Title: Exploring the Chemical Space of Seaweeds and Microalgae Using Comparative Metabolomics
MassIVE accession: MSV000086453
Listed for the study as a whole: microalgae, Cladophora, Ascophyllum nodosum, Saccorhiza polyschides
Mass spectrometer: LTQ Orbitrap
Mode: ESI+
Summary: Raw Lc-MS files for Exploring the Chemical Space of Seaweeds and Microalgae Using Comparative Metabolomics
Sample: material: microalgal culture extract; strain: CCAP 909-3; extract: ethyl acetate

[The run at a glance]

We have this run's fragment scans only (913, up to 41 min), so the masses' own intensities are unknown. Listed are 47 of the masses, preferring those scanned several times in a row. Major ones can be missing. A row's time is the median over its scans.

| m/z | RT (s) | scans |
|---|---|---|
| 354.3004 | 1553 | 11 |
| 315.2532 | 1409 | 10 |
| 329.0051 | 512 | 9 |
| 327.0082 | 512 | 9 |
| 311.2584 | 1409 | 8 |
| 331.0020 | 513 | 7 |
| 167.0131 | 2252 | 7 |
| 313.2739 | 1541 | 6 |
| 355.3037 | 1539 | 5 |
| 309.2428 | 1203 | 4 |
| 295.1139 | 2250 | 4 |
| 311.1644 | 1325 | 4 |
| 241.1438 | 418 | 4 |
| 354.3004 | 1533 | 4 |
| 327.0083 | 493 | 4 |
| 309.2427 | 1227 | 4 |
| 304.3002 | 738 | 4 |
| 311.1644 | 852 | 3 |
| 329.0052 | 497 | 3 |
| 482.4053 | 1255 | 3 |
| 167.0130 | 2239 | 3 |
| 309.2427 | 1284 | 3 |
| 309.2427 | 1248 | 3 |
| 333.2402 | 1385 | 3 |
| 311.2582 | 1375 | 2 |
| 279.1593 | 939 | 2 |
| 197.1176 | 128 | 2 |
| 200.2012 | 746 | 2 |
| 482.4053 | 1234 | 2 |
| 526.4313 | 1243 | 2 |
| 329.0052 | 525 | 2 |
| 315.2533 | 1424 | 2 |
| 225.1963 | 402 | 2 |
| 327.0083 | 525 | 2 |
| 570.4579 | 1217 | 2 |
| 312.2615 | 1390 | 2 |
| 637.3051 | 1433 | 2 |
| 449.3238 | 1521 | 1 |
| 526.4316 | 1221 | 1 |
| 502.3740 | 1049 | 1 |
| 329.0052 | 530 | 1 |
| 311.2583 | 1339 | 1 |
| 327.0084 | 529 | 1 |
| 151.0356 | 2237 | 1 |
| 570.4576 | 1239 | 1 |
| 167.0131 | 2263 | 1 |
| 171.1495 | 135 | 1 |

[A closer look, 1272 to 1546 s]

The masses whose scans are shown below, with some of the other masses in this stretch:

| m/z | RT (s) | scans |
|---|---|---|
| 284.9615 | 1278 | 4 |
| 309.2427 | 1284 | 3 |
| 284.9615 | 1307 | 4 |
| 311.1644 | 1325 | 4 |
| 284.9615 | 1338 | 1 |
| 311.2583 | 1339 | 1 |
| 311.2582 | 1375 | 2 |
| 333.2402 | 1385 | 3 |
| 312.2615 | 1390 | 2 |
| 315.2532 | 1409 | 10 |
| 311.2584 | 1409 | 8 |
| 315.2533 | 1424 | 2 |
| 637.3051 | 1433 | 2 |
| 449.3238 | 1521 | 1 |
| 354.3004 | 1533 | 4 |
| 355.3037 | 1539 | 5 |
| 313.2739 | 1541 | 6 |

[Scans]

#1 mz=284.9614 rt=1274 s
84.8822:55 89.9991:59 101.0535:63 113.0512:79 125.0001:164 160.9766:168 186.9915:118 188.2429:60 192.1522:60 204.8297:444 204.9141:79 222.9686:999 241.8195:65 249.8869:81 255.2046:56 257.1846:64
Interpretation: [M+H]+ of C6H12Cl3O4P, probably Tris(2-chloroethyl) phosphate, O=P(OCCCl)(OCCCl)OCCCl. Estimated probability 0.89. Likely class: Organic phosphoric acids and derivatives. A better scan would help confirm this.
Possible structures for C6H12Cl3O4P [M+H]+ (probability):
- 89% Tris(2-chloroethyl) phosphate, O=P(OCCCl)(OCCCl)OCCCl
- 11% other

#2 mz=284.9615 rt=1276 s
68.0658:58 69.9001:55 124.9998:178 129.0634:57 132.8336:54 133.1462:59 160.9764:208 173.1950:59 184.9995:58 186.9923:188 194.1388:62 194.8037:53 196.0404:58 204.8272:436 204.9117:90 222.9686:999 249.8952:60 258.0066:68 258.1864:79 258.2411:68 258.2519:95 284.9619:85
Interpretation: [M+H]+ of C6H12Cl3O4P, probably Tris(2-chloroethyl) phosphate, O=P(OCCCl)(OCCCl)OCCCl. Estimated probability 0.87. Likely class: Organic phosphoric acids and derivatives. A better scan would help confirm this.
Possible structures for C6H12Cl3O4P [M+H]+ (probability):
- 87% Tris(2-chloroethyl) phosphate, O=P(OCCCl)(OCCCl)OCCCl
- 13% other

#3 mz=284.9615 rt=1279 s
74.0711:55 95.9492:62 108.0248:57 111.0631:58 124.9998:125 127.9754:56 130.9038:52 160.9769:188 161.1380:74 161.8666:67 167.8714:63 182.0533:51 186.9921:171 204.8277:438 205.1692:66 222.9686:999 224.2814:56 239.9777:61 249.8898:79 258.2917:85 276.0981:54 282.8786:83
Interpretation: [M+H]+ of C6H12Cl3O4P, probably Tris(2-chloroethyl) phosphate, O=P(OCCCl)(OCCCl)OCCCl. A better scan would help confirm this. Estimated probability 0.87.
Possible structures for C6H12Cl3O4P [M+H]+ (probability):
- 87% Tris(2-chloroethyl) phosphate, O=P(OCCCl)(OCCCl)OCCCl
- 13% other

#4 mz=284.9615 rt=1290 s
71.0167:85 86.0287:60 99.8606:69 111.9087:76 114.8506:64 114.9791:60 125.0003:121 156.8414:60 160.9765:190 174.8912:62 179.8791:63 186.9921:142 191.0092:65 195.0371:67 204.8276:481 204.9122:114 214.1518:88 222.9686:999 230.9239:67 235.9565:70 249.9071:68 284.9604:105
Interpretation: [M+H]+ of C6H12Cl3O4P, probably Tris(2-chloroethyl) phosphate, O=P(OCCCl)(OCCCl)OCCCl. Estimated probability 0.87. Likely class: Organic phosphoric acids and derivatives. A better scan would help confirm this.
Possible structures for C6H12Cl3O4P [M+H]+ (probability):
- 87% Tris(2-chloroethyl) phosphate, O=P(OCCCl)(OCCCl)OCCCl
- 13% other

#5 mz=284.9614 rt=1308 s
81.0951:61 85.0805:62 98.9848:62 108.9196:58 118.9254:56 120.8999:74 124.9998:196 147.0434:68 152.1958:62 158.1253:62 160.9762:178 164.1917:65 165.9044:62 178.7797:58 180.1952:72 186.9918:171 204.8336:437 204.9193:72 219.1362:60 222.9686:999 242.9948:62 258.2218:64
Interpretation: [M+H]+ of C6H12Cl3O4P, probably Tris(2-chloroethyl) phosphate, O=P(OCCCl)(OCCCl)OCCCl. Estimated probability 0.87. Likely class: Organic phosphoric acids and derivatives. A better scan would help confirm this.
Possible structures for C6H12Cl3O4P [M+H]+ (probability):
- 87% Tris(2-chloroethyl) phosphate, O=P(OCCCl)(OCCCl)OCCCl
- 13% other

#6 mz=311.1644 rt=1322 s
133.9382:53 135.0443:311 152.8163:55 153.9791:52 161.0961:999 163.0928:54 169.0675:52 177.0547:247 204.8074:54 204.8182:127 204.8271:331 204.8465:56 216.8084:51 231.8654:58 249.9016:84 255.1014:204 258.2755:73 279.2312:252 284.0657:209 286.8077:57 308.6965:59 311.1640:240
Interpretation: [M+H]+ of C20H22O3; best candidate, uncertain: Avobenzone, COc1ccc(C(=O)CC(=O)c2ccc(C(C)(C)C)cc2)cc1. Estimated probability 0.61. Likely class: Linear 1,3-diarylpropanoids.
Possible structures for C20H22O3 [M+H]+ (probability):
- 61% Avobenzone, COc1ccc(C(=O)CC(=O)c2ccc(C(C)(C)C)cc2)cc1
- 4% COc1ccc(C(O)=CC(=O)c2ccc(C(C)(C)C)cc2)cc1
- 35% other
Assigned peaks:
- 135.0443: C8H7O2+
- 161.0961: C11H13O+
- 177.0547: C10H9O3+
- 255.1014: C16H15O3+ (loss of C4H8)
- 311.1640: precursor

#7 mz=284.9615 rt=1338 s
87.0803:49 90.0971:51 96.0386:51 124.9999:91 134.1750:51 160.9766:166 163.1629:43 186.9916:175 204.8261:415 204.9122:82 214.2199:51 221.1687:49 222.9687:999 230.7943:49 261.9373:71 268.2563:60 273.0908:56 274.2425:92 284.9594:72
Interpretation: [M+H]+ of C6H12Cl3O4P, probably Tris(2-chloroethyl) phosphate, O=P(OCCCl)(OCCCl)OCCCl. Estimated probability 0.87. Likely class: Organic phosphoric acids and derivatives. A better scan would help confirm this.
Possible structures for C6H12Cl3O4P [M+H]+ (probability):
- 87% Tris(2-chloroethyl) phosphate, O=P(OCCCl)(OCCCl)OCCCl
- 13% other
Assigned peaks:
- 87.0803: C5H11O+
- 284.9594: precursor

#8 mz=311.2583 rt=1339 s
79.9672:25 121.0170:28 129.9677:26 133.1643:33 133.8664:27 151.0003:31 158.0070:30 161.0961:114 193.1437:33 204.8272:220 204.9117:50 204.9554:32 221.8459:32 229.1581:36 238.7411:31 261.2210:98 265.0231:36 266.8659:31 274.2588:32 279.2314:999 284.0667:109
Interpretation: Formula candidates: C19H35O3+, score 0.22. Losses from the precursor: CH4O to 279.2314.

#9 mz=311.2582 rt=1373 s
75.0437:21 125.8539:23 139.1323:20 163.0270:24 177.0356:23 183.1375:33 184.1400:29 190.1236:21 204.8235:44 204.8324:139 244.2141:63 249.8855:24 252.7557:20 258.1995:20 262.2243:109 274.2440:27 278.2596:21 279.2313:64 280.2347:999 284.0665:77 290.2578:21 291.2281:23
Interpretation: The ion is C19H35O3+. A better scan would help confirm this. Much of the strong signal is not assigned to this ion.

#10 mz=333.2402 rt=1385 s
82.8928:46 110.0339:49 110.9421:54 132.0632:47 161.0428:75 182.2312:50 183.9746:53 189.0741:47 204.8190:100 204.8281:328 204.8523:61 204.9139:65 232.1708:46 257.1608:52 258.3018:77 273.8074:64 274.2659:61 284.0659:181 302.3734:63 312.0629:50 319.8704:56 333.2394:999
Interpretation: The ion is C19H34NaO3+. This ion alone may not settle the call.

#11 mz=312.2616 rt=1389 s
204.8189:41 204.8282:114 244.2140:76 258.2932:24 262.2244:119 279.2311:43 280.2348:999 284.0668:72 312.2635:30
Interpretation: Ion formula probably C19H35O3+. What was isolated is the M+1 isotope of that ion.

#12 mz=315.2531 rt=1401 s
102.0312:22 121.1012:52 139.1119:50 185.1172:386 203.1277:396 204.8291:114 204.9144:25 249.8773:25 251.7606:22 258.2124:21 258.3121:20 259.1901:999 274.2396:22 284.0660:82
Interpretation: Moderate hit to Dibutyl sebacate, CCCCOC(=O)CCCCCCCCC(=O)OCCCC; C18H34O4 as [M+H]+. The formula is firmer than the structure. (Fatty Acyls).
Assigned peaks:
- 121.1012: C9H13+
- 139.1119: C9H15O+
- 185.1172: C10H17O3+
- 203.1277: C10H19O4+
- 259.1901: C14H27O4+ (loss of C4H8)

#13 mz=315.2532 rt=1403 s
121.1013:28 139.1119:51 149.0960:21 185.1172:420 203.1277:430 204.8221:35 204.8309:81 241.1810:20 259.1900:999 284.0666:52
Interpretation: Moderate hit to Dibutyl sebacate, CCCCOC(=O)CCCCCCCCC(=O)OCCCC; C18H34O4 as [M+H]+. The formula is firmer than the structure.
Assigned peaks:
- 121.1013: C9H13+
- 139.1119: C9H15O+
- 149.0960: C10H13O+
- 185.1172: C10H17O3+
- 203.1277: C10H19O4+
- 259.1900: C14H27O4+ (loss of C4H8)

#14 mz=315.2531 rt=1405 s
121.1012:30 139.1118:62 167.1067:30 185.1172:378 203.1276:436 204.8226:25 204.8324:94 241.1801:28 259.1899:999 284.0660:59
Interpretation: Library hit: Dibutyl sebacate; C18H34O4; [M+H]+; CCCCOC(=O)CCCCCCCCC(=O)OCCCC. Belongs to Fatty Acyls.
Assigned peaks:
- 121.1012: C9H13+
- 139.1118: C9H15O+
- 167.1067: C10H15O2+
- 185.1172: C10H17O3+
- 203.1276: C10H19O4+
- 241.1801: C14H25O3+ (*C(=O)CCCCCCCCC(=O)OCCCC)
- 259.1899: C14H27O4+ (*OC(=O)CCCCCCCCC(=O)OCCCC)

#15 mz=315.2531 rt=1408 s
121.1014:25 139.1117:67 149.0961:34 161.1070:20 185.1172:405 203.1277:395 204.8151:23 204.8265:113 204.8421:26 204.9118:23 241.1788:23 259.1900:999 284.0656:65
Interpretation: [M+H]+ of C18H34O4. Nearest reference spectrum Dibutyl sebacate, O(CCCC)C(=O)CCCCCCCCC(=O)OCCCC; the fit is partial, so an isomer is as likely. Class: Lipids and lipid-like molecules / Fatty Acyls.
Assigned peaks:
- 121.1014: C9H13+
- 139.1117: C9H15O+
- 149.0961: C10H13O+
- 185.1172: C10H17O3+
- 203.1277: C10H19O4+
- 241.1788: C14H25O3+ (loss of C4H10O)
- 259.1900: C14H27O4+ (loss of C4H8)

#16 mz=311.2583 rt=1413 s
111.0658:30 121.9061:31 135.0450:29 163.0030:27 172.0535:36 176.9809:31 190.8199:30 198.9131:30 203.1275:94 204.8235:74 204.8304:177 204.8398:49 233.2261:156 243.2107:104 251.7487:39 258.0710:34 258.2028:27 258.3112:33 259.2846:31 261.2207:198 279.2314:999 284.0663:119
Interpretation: Ion C19H35O3+, likely [M+H]+ of C19H34O3; structure open. A better scan would help confirm this. Estimated probability 0.86.
Assigned peaks:
- 233.2261: C17H29+ (loss of C2H6O3)
- 243.2107: C18H27+
- 261.2207: C18H29O+
- 279.2314: C18H31O2+ (loss of CH4O)

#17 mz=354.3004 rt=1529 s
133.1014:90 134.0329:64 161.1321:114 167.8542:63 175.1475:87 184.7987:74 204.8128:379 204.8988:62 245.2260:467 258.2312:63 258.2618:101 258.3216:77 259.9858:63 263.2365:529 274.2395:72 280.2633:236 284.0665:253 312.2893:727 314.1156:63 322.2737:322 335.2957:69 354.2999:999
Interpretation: Ion C21H40NO3+, likely [M+H]+ of C21H39NO3; structure open. Estimated probability 0.90. Likely class: Fatty Acyls.
Assigned peaks:
- 133.1014: C10H13+
- 161.1321: C12H17+
- 175.1475: C13H19+
- 245.2260: C18H29+
- 263.2365: C18H31O+ (loss of C3H9NO2)
- 280.2633: C18H34NO+ (loss of C3H6O2)
- 312.2893: C19H38NO2+ (loss of C2H2O)
- 322.2737: C20H36NO2+ (loss of CH4O)
- 354.2999: precursor

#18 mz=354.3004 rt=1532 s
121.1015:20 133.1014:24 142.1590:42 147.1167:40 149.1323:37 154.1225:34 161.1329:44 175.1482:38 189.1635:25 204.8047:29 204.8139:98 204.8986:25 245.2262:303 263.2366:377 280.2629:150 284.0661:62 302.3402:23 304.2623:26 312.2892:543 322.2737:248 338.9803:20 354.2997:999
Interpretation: Ion C21H40NO3+, likely [M+H]+ of C21H39NO3; structure open. Estimated probability 0.94. Likely class: Fatty Acyls.
Assigned peaks:
- 133.1014: C10H13+
- 142.1590: C9H20N+
- 147.1167: C11H15+
- 149.1323: C11H17+
- 154.1225: C9H16NO+
- 161.1329: C12H17+
- 175.1482: C13H19+
- 189.1635: C14H21+
- 245.2262: C18H29+
- 263.2366: C18H31O+ (loss of C3H9NO2)
- 280.2629: C18H34NO+ (loss of C3H6O2)
- 312.2892: C19H38NO2+ (loss of C2H2O)
- 322.2737: C20H36NO2+ (loss of CH4O)
- 354.2997: precursor

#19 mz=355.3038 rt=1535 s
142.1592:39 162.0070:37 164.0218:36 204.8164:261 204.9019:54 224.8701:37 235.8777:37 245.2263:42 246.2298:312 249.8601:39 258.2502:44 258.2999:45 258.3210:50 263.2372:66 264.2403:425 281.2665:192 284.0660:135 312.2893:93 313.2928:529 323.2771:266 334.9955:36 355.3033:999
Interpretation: The ion is C21H40NO3+. What was isolated is the M+1 isotope of that ion.

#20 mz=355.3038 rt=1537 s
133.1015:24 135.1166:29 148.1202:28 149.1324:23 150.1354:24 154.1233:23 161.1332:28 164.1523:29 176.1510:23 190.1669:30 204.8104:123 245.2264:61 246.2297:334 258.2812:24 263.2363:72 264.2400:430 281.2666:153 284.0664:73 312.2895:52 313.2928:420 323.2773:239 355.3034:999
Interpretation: The ion is C21H40NO3+. What was isolated is the M+1 isotope of that ion.

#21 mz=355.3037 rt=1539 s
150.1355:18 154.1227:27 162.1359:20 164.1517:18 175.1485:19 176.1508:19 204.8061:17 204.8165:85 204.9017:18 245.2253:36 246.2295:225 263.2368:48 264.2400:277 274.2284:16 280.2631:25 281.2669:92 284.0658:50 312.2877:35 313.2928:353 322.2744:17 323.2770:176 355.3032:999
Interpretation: The ion is C21H40NO3+. What was isolated is the M+1 isotope of that ion.

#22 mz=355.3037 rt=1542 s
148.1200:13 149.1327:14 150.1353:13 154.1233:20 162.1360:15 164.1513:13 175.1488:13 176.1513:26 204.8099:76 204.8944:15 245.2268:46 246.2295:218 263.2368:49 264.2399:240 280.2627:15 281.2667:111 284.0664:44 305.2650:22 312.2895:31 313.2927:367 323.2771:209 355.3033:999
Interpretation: The ion is C21H40NO3+. What was isolated is the M+1 isotope of that ion.

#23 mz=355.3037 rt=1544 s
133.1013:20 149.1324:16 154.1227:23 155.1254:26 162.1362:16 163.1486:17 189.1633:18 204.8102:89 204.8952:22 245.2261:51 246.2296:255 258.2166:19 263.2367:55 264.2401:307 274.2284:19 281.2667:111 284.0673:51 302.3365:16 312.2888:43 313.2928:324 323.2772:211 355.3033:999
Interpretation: The ion is C21H40NO3+. What was isolated is the M+1 isotope of that ion.

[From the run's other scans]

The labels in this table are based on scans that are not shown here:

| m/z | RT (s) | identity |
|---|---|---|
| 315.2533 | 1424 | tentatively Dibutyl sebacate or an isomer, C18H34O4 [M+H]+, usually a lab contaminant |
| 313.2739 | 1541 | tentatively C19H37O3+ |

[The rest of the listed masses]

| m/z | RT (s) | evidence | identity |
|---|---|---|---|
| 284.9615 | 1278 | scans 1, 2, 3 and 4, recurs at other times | likely Tris(2-chloroethyl) phosphate, C6H12Cl3O4P [M+H]+, usually a lab contaminant (perhaps background, or a peak's tail) |
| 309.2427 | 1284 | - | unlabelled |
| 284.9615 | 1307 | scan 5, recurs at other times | likely Tris(2-chloroethyl) phosphate, C6H12Cl3O4P [M+H]+, usually a lab contaminant (perhaps background, or a peak's tail) |
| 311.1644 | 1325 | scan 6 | tentatively Avobenzone, C20H22O3 [M+H]+ |
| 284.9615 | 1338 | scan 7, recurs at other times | likely Tris(2-chloroethyl) phosphate, C6H12Cl3O4P [M+H]+, usually a lab contaminant (perhaps background, or a peak's tail) |
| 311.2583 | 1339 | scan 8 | unlabelled |
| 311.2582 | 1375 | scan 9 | probably C19H35O3+ (the spectrum may be mixed) |
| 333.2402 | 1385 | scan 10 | probably C19H34NaO3+ |
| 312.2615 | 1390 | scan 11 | perhaps an isotope peak of C19H35O3+ |
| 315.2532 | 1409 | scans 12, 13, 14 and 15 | putatively Dibutyl sebacate, C18H34O4 [M+H]+, usually a lab contaminant |
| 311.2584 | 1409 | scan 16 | probably C19H34O3 [M+H]+ |
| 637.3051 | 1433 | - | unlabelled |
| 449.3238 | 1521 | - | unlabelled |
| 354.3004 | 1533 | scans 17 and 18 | probably C21H39NO3 [M+H]+ |
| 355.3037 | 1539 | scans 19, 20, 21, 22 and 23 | perhaps an isotope peak of C21H40NO3+ |